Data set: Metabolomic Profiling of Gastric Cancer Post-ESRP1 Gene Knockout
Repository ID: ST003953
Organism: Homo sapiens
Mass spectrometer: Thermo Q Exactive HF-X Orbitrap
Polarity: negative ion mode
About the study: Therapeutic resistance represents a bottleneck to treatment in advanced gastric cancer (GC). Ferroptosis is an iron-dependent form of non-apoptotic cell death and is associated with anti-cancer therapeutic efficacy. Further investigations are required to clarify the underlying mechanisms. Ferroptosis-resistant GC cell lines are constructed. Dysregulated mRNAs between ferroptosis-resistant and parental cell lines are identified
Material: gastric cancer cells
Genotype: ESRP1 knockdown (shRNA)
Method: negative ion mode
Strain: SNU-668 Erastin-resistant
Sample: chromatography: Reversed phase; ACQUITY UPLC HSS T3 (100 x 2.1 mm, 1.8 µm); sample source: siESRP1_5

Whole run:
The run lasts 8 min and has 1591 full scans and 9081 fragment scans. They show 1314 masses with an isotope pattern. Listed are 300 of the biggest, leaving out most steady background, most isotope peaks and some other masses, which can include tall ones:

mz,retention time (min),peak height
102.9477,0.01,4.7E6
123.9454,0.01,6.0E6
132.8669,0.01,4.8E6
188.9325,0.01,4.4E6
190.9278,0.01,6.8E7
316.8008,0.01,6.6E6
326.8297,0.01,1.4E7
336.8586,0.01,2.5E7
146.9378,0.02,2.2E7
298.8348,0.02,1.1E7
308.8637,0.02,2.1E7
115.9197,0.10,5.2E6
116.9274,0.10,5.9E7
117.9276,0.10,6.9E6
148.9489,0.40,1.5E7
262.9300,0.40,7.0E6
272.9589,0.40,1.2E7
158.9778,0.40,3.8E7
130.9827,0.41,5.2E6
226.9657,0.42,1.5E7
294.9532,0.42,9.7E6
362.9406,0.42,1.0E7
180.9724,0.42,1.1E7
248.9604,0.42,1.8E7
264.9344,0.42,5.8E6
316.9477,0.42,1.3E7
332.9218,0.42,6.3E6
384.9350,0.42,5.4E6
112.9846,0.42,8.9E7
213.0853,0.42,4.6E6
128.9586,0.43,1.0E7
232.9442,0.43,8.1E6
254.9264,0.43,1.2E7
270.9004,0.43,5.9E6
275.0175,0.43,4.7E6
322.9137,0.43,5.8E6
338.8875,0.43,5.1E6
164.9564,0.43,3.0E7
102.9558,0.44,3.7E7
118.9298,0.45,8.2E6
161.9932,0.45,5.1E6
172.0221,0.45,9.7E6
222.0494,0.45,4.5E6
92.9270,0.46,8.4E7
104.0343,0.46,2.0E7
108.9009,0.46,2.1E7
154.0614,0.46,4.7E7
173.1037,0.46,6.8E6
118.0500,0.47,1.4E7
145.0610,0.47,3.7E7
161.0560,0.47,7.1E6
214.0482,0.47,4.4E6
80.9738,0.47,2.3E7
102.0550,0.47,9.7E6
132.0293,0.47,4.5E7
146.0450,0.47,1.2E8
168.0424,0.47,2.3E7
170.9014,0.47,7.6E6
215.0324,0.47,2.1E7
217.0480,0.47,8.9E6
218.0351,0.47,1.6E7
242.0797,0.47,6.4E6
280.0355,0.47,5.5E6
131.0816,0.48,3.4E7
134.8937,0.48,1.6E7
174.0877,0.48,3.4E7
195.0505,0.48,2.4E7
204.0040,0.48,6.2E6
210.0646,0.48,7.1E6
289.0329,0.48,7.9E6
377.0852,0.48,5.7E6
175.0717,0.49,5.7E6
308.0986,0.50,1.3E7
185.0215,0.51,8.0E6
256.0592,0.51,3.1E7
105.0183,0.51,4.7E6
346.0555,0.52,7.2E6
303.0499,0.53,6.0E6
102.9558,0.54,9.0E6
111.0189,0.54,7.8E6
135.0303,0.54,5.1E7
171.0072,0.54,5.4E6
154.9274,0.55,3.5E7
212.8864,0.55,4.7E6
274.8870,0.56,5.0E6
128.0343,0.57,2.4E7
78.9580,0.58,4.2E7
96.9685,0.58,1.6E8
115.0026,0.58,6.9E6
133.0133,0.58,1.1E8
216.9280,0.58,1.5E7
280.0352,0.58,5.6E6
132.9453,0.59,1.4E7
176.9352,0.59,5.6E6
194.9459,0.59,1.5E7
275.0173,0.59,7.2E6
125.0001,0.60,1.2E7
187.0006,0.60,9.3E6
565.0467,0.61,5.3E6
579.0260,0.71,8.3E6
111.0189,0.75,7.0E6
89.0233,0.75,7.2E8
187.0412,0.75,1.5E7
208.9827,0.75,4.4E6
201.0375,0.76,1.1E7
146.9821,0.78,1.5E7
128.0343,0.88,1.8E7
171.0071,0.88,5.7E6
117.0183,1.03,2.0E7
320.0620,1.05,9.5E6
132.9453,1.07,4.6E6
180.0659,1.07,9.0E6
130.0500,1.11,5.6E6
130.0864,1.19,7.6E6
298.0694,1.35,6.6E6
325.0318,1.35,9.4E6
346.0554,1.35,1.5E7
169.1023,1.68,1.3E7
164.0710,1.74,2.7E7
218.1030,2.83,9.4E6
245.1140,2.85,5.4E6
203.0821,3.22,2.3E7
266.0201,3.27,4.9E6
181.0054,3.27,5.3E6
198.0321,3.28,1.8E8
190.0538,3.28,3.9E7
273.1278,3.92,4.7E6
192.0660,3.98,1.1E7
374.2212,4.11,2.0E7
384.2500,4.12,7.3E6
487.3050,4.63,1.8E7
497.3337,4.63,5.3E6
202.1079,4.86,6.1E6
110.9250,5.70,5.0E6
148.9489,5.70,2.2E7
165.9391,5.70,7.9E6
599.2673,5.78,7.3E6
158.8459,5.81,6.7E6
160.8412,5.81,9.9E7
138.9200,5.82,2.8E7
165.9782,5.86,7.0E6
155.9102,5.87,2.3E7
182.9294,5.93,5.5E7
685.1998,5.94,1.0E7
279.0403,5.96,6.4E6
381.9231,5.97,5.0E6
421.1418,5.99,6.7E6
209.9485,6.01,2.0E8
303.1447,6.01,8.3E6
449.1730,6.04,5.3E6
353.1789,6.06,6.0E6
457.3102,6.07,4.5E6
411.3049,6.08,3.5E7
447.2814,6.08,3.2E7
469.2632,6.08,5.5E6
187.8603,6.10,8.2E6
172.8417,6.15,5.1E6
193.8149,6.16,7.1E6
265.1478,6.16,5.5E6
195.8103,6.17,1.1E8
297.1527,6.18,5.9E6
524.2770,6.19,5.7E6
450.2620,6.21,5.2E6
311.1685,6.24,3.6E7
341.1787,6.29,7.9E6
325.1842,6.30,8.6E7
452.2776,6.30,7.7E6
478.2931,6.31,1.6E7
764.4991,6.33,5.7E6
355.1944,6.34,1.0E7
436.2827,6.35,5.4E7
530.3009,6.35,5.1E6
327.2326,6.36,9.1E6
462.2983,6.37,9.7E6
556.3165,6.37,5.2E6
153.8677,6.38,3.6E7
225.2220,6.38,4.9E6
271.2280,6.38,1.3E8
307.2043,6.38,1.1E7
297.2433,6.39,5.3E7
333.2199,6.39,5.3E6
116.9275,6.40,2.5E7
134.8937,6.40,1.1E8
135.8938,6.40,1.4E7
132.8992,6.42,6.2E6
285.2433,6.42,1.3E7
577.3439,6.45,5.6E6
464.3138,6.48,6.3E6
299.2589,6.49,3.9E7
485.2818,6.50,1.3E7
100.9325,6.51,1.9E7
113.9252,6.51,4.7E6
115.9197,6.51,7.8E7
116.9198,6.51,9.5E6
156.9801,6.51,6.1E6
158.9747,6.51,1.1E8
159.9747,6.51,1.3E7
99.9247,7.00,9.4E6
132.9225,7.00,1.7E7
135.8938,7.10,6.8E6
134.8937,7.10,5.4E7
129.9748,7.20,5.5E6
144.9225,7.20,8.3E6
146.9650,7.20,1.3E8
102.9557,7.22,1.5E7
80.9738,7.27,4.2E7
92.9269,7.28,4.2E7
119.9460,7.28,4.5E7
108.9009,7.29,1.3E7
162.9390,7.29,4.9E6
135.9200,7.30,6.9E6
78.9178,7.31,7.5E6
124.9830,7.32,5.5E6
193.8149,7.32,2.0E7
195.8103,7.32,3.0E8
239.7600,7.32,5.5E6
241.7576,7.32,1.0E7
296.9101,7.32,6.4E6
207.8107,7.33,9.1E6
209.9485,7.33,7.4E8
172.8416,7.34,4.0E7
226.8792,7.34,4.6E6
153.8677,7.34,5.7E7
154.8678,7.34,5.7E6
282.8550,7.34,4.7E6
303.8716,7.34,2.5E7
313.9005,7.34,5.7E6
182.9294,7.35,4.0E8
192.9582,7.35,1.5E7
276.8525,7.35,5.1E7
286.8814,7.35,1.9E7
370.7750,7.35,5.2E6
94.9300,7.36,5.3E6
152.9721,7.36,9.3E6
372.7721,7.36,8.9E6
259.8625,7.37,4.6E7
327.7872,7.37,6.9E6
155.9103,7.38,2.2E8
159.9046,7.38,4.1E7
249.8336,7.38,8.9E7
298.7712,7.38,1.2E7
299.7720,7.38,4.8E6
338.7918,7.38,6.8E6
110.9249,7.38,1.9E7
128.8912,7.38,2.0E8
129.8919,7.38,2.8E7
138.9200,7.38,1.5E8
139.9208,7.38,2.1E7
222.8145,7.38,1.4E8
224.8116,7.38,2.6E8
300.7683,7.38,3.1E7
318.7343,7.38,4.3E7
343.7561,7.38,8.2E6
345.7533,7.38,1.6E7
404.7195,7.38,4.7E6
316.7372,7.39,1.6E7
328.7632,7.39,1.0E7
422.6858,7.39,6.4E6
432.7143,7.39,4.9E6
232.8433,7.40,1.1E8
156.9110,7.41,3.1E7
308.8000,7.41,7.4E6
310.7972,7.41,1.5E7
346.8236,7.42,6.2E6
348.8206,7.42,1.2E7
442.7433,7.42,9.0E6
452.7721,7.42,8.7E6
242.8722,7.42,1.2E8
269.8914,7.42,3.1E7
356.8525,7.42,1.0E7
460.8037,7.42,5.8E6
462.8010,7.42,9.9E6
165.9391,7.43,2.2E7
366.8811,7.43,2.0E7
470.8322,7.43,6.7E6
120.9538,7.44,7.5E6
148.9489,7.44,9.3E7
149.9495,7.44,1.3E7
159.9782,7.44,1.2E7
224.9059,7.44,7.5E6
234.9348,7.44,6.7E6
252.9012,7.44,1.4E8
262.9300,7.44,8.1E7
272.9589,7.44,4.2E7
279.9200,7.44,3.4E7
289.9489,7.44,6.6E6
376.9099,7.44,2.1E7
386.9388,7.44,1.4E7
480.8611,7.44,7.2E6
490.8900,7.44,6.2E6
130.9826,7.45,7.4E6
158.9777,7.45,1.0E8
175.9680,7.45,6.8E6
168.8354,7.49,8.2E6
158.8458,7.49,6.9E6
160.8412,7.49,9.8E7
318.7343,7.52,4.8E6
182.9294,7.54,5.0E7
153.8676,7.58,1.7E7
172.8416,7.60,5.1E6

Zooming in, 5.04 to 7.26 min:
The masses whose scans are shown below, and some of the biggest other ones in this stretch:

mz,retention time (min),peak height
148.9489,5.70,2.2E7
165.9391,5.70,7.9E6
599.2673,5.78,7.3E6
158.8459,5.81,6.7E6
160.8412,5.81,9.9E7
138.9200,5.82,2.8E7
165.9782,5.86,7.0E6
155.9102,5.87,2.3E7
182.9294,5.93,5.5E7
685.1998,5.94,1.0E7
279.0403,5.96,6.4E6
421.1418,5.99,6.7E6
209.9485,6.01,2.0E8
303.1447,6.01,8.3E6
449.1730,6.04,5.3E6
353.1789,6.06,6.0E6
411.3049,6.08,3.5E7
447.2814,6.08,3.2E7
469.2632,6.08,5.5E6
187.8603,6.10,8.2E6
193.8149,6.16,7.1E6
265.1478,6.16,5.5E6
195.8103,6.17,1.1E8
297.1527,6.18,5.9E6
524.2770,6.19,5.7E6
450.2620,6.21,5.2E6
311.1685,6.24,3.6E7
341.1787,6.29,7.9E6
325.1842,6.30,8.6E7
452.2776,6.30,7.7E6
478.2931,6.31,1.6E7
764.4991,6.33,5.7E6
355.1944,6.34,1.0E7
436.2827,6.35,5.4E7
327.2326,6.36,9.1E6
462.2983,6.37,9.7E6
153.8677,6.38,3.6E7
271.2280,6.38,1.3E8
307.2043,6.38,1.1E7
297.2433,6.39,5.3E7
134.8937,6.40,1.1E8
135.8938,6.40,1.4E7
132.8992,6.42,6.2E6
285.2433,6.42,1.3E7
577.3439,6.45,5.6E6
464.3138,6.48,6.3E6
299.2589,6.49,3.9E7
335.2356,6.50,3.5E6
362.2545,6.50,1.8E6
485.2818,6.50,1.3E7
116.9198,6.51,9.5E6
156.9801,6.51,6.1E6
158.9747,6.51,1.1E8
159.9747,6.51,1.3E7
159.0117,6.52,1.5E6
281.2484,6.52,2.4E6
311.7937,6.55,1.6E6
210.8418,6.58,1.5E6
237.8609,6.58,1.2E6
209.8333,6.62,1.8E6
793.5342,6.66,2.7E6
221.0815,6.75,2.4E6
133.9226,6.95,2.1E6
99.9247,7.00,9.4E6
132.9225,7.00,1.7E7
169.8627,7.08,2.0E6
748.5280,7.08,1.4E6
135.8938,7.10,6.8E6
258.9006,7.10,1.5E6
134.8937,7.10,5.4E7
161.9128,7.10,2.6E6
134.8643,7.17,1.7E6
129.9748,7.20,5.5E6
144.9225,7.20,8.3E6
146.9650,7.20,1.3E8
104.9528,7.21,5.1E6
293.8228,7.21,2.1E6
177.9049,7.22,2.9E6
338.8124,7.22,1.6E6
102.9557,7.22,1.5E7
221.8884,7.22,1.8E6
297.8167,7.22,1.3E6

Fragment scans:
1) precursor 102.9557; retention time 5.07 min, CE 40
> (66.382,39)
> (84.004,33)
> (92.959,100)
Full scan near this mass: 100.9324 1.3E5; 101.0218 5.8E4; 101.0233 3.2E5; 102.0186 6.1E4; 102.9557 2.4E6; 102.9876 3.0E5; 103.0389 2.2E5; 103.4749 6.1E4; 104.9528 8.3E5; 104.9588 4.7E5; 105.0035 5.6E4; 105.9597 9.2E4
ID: Likely inorganic or metal-containing ion. A better scan would help confirm this. Estimated probability 0.78.

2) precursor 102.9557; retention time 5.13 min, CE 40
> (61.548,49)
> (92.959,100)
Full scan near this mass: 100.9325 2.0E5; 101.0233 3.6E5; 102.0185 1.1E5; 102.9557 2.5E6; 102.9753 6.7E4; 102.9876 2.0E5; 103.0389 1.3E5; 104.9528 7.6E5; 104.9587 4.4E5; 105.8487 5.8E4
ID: Likely inorganic or metal-containing ion. A better scan would help confirm this. Estimated probability 0.78.

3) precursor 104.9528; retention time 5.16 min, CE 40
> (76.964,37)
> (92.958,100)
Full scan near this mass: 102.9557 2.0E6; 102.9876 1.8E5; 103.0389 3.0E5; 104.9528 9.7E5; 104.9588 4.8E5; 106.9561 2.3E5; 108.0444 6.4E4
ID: Likely inorganic or metal-containing ion. A better scan would help confirm this. Estimated probability 0.78.

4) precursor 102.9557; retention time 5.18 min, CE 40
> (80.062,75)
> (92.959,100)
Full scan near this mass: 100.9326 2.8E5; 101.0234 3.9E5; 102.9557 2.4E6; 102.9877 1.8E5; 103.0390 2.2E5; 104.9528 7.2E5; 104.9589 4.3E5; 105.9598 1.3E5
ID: Likely inorganic or metal-containing ion. A better scan would help confirm this. Estimated probability 0.78.

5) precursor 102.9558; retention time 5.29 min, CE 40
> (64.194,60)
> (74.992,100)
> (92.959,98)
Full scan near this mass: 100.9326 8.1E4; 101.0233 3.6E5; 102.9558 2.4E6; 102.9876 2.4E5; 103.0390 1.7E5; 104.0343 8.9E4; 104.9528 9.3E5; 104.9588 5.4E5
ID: Likely inorganic or metal-containing ion. A better scan would help confirm this. Estimated probability 0.78.

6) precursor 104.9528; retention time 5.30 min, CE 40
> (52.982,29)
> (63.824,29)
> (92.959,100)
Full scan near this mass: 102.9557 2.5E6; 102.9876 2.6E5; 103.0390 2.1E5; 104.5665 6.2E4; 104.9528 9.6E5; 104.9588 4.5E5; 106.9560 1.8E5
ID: Likely inorganic or metal-containing ion. A better scan would help confirm this. Estimated probability 0.78.

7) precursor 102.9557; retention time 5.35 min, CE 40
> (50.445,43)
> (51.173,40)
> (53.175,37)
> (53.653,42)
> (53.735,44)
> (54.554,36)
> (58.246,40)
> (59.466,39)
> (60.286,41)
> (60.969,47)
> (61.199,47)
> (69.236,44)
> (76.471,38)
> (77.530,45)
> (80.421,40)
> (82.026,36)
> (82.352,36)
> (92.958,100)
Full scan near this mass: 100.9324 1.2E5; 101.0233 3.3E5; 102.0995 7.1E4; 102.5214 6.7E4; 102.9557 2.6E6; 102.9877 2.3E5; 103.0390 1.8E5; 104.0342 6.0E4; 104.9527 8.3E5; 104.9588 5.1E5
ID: Likely inorganic or metal-containing ion. A better scan would help confirm this. Estimated probability 0.78.

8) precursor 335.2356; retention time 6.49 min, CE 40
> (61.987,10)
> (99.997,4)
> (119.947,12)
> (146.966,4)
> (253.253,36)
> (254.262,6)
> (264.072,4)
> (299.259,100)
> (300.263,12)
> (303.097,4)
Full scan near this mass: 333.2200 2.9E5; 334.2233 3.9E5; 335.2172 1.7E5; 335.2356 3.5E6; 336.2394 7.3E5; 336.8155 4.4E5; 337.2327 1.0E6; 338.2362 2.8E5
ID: Mass differences fit HCl to 299.259. Composition C18H36ClO3-; not identified further.

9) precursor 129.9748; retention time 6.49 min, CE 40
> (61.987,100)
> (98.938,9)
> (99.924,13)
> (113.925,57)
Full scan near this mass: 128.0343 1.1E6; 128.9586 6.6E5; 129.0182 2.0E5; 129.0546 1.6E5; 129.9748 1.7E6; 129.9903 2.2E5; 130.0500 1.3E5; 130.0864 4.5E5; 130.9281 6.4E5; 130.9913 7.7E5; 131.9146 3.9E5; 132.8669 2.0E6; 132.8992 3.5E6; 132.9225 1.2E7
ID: Likely inorganic or metal-containing ion. Estimated probability 0.80.

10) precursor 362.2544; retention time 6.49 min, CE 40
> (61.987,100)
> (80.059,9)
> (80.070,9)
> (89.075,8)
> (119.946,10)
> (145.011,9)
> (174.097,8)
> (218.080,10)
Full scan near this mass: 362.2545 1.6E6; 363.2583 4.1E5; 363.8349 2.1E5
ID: Appears at about the same time as scan 8, and the two masses fit one molecule, C18H36O3, as [M+Cl]- there and [M+NO3]- here. So this ion is probably C18H36NO6-.

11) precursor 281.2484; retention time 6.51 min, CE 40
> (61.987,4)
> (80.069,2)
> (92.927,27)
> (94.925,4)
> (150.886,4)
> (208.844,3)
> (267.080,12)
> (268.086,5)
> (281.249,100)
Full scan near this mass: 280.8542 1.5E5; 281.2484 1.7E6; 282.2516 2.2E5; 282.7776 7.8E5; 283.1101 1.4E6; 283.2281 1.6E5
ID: Tentative composition C18H33O2-. May be an in-source fragment.

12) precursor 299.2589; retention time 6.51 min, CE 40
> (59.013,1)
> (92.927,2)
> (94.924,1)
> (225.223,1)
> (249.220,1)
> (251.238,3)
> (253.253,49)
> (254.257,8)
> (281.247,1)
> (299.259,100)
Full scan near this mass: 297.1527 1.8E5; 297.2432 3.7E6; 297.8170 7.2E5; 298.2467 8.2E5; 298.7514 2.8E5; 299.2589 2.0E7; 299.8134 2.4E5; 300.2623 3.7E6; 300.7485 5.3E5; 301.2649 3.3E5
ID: Comes out with scan 8, and the two masses fit one molecule, C18H36O3, as [M+Cl]- there and [M-H]- here. So this ion is probably C18H35O3-.

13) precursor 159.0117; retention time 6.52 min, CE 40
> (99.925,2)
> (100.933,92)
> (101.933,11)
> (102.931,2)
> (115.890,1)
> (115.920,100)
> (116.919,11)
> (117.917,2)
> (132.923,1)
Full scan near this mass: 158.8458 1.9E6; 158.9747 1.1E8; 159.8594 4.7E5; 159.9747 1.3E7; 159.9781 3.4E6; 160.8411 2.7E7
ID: Likely inorganic or metal-containing ion. Estimated probability 0.80. The spectrum may be mixed.

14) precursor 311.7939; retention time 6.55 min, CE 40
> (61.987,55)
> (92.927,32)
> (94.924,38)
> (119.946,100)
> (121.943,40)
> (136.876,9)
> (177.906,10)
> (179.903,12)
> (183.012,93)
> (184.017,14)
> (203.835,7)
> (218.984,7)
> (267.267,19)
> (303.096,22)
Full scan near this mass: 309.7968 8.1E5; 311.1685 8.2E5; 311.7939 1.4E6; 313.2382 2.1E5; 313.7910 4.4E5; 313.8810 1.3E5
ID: Likely inorganic or metal-containing ion. Estimated probability 0.80.

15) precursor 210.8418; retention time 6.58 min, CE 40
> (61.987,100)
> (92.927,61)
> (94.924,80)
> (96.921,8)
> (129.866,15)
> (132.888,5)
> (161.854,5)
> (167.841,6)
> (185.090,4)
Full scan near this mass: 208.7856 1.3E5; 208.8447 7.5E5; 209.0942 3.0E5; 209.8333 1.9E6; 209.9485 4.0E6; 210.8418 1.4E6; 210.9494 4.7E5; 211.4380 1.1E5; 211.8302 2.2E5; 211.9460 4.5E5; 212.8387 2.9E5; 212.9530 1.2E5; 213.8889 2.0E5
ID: Likely inorganic or metal-containing ion. Estimated probability 0.80.

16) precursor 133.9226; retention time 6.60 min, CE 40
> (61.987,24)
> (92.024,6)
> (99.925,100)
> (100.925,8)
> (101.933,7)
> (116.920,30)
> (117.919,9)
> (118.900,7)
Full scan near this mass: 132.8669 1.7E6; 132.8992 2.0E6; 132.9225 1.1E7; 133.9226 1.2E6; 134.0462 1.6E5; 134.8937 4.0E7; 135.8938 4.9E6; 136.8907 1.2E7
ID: Likely inorganic or metal-containing ion. Estimated probability 0.80.

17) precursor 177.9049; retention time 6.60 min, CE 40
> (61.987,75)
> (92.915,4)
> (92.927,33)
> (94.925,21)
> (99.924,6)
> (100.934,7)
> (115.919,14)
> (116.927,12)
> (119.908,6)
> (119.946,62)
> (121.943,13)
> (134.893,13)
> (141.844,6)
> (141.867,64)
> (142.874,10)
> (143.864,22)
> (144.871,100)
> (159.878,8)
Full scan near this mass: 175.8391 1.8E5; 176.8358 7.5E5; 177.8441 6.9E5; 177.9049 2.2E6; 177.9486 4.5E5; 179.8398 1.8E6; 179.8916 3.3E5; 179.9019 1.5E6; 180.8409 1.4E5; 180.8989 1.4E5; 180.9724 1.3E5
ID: Likely inorganic or metal-containing ion. Estimated probability 0.80.

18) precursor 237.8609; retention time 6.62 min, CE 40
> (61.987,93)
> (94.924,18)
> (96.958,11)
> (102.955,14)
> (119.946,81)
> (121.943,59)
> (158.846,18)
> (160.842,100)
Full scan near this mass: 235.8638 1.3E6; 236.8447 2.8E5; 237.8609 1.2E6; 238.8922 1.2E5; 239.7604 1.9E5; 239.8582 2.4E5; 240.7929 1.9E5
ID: Likely inorganic or metal-containing ion. Estimated probability 0.80.

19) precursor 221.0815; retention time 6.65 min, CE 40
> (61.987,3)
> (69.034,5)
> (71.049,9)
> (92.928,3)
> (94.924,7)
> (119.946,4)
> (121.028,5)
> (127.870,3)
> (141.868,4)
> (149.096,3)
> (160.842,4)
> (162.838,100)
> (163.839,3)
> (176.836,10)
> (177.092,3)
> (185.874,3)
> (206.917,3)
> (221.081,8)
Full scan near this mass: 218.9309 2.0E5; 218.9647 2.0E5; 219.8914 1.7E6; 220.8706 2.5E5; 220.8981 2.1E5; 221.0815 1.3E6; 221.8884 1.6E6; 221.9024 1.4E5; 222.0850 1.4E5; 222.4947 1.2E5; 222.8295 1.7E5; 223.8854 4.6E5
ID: Composition C12H13O4-; not identified further. Much of the strong signal is not assigned to this ion.

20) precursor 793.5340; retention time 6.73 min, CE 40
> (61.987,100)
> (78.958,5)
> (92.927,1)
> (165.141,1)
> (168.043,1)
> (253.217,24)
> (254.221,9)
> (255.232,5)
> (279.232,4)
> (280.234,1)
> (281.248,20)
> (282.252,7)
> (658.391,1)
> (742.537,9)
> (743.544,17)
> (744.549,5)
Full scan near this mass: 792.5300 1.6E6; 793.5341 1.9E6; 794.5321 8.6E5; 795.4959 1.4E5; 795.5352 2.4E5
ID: Tentative composition C42H80ClNO8P-. Estimated probability 0.72. Class: Glycerophospholipids. What was isolated is the M+1 isotope of that ion.

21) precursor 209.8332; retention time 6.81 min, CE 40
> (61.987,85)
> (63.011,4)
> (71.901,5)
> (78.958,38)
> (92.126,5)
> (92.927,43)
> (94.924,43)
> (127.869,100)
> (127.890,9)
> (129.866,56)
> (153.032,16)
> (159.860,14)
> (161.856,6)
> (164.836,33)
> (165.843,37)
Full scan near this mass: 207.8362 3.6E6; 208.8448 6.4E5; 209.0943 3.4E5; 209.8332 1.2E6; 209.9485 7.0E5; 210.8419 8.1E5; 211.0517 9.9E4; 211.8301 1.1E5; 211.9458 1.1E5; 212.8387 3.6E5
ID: Likely inorganic or metal-containing ion. Estimated probability 0.80.

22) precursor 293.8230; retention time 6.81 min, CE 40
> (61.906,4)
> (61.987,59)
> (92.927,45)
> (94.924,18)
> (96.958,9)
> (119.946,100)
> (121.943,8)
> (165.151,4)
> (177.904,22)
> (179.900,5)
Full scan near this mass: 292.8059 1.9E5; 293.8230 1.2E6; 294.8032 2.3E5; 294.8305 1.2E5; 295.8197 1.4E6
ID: Likely inorganic or metal-containing ion. Estimated probability 0.80.

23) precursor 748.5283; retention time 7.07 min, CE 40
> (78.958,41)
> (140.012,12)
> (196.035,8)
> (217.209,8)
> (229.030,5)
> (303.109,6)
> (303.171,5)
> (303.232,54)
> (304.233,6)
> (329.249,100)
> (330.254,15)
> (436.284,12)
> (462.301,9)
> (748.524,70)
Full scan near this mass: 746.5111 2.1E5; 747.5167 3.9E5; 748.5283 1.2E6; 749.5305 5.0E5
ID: Composition C43H75NO7P-; not identified further. A better scan would help confirm this.

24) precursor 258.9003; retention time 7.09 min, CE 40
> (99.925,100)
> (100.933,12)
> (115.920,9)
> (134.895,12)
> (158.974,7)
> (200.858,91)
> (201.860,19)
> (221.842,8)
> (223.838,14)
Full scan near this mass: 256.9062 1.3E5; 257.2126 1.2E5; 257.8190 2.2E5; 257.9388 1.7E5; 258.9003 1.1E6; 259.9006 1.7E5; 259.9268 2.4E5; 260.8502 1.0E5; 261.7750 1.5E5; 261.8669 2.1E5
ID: Likely inorganic or metal-containing ion. Estimated probability 0.80.

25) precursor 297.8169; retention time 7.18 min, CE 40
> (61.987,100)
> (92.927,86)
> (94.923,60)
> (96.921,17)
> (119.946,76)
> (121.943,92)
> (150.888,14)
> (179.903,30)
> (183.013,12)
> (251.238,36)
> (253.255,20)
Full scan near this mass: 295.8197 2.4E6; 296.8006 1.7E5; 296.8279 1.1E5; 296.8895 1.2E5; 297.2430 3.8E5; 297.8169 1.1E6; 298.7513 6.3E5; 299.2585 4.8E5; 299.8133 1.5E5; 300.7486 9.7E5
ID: Likely inorganic or metal-containing ion. Estimated probability 0.80.

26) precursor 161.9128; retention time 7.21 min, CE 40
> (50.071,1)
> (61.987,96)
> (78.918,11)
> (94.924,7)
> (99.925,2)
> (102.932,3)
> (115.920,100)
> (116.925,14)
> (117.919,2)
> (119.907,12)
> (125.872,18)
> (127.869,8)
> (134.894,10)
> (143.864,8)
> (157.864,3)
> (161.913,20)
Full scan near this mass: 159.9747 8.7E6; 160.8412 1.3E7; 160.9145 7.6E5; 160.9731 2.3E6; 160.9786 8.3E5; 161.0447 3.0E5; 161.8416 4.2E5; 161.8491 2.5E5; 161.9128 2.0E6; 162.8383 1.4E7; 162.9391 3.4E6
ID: Likely inorganic or metal-containing ion. Estimated probability 0.80.

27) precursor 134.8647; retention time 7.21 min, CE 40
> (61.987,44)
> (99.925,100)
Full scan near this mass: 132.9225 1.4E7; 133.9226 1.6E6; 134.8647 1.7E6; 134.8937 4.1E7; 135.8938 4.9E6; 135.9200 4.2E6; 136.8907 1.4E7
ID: Likely inorganic or metal-containing ion. A better scan would help confirm this. Estimated probability 0.74. The spectrum may be mixed.

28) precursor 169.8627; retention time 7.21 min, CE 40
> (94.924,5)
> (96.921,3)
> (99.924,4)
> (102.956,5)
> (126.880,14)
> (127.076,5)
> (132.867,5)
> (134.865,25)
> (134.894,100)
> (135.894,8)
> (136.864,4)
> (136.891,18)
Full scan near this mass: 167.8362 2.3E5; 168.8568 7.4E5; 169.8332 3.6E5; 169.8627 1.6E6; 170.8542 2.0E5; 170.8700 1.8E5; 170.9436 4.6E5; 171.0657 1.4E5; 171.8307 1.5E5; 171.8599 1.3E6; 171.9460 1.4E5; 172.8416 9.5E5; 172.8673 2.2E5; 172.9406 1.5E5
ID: Likely inorganic or metal-containing ion. Estimated probability 0.80.

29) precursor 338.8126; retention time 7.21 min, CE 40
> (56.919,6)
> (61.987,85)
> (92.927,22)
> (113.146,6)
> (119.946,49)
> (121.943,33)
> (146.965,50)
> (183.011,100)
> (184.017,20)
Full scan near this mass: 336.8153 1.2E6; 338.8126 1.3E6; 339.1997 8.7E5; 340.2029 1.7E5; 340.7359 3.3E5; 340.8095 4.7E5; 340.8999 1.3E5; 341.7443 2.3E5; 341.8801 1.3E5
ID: Likely inorganic or metal-containing ion. Estimated probability 0.80.

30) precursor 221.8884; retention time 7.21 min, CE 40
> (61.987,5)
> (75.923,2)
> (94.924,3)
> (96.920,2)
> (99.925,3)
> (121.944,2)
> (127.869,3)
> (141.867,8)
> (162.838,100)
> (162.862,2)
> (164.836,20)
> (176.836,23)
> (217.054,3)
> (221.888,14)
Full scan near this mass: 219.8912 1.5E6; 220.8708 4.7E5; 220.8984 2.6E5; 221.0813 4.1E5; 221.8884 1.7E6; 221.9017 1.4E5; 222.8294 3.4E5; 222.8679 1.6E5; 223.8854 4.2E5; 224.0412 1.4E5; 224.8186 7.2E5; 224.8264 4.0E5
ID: Likely inorganic or metal-containing ion. Estimated probability 0.80.

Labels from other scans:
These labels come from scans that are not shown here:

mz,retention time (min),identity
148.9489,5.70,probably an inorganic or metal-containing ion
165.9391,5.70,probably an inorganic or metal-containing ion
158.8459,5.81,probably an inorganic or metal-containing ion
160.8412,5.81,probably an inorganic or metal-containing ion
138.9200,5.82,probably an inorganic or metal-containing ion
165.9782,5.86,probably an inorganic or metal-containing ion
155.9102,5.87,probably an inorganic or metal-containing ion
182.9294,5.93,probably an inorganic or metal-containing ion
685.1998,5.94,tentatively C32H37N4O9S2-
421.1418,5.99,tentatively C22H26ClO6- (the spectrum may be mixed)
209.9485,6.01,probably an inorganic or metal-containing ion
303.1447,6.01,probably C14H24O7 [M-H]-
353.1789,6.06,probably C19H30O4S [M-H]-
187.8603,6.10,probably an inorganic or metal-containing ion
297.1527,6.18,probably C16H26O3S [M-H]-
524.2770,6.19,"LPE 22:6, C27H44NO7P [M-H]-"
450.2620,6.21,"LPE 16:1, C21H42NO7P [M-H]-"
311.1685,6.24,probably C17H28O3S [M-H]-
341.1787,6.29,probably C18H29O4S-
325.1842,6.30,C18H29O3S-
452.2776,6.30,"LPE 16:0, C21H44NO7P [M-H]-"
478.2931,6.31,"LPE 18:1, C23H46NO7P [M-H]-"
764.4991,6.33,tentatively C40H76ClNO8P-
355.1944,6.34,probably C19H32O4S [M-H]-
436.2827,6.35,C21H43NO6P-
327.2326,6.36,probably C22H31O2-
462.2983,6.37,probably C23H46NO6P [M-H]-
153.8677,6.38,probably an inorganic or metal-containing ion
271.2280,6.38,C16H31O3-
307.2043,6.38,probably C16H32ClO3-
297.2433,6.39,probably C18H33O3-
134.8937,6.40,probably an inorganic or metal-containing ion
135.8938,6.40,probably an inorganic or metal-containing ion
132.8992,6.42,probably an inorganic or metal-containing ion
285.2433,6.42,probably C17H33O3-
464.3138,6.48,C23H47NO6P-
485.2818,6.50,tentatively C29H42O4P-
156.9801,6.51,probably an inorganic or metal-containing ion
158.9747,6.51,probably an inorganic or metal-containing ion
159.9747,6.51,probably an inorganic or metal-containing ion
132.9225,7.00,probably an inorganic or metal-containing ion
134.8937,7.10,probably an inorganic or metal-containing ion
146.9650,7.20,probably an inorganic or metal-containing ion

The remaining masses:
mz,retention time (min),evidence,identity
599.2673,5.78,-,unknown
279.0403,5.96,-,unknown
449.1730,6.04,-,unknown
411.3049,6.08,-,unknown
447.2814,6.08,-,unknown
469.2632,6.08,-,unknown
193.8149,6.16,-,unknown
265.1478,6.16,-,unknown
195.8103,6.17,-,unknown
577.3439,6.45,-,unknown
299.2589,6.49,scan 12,"probably C18H35O3-, which with 335.2356 and 362.2545 fits [M-H]- of C18H36O3"
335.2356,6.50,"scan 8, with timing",probably [M+Cl]- of the molecule that gives 299.2589 (C18H36O3)
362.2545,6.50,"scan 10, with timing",probably [M+NO3]- of the molecule that gives 299.2589 (C18H36O3)
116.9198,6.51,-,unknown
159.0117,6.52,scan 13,probably an inorganic or metal-containing ion
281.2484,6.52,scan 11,tentatively C18H33O2-
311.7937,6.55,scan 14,probably an inorganic or metal-containing ion
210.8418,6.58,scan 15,probably an inorganic or metal-containing ion
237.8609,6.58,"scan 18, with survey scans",probably an isotope peak of 235.8639
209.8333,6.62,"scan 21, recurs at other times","probably an inorganic or metal-containing ion (perhaps background, or a peak's tail)"
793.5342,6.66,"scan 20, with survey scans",probably an isotope peak of 792.5307
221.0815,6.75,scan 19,probably C12H13O4- (the spectrum may be mixed)
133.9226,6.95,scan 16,probably an inorganic or metal-containing ion
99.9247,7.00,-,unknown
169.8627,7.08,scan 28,probably an inorganic or metal-containing ion
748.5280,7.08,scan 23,probably C43H75NO7P-
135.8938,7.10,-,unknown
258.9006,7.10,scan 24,probably an inorganic or metal-containing ion
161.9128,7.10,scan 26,probably an inorganic or metal-containing ion
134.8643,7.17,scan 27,probably an inorganic or metal-containing ion
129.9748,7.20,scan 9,probably an inorganic or metal-containing ion
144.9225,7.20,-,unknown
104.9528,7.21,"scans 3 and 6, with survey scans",probably an isotope peak of 102.9557
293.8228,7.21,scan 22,probably an inorganic or metal-containing ion
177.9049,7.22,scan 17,probably an inorganic or metal-containing ion
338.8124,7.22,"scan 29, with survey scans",probably an isotope peak of 336.8155
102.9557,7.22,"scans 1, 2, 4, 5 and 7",probably an inorganic or metal-containing ion
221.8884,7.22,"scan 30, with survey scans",probably an isotope peak of 219.8913
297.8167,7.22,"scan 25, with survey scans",probably an isotope peak of 295.8196

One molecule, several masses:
- At 6.49 min, 3 masses probably come from one molecule, C18H36O3: 299.2589 [M-H]-, 335.2356 [M+Cl]- and 362.2545 [M+NO3]-.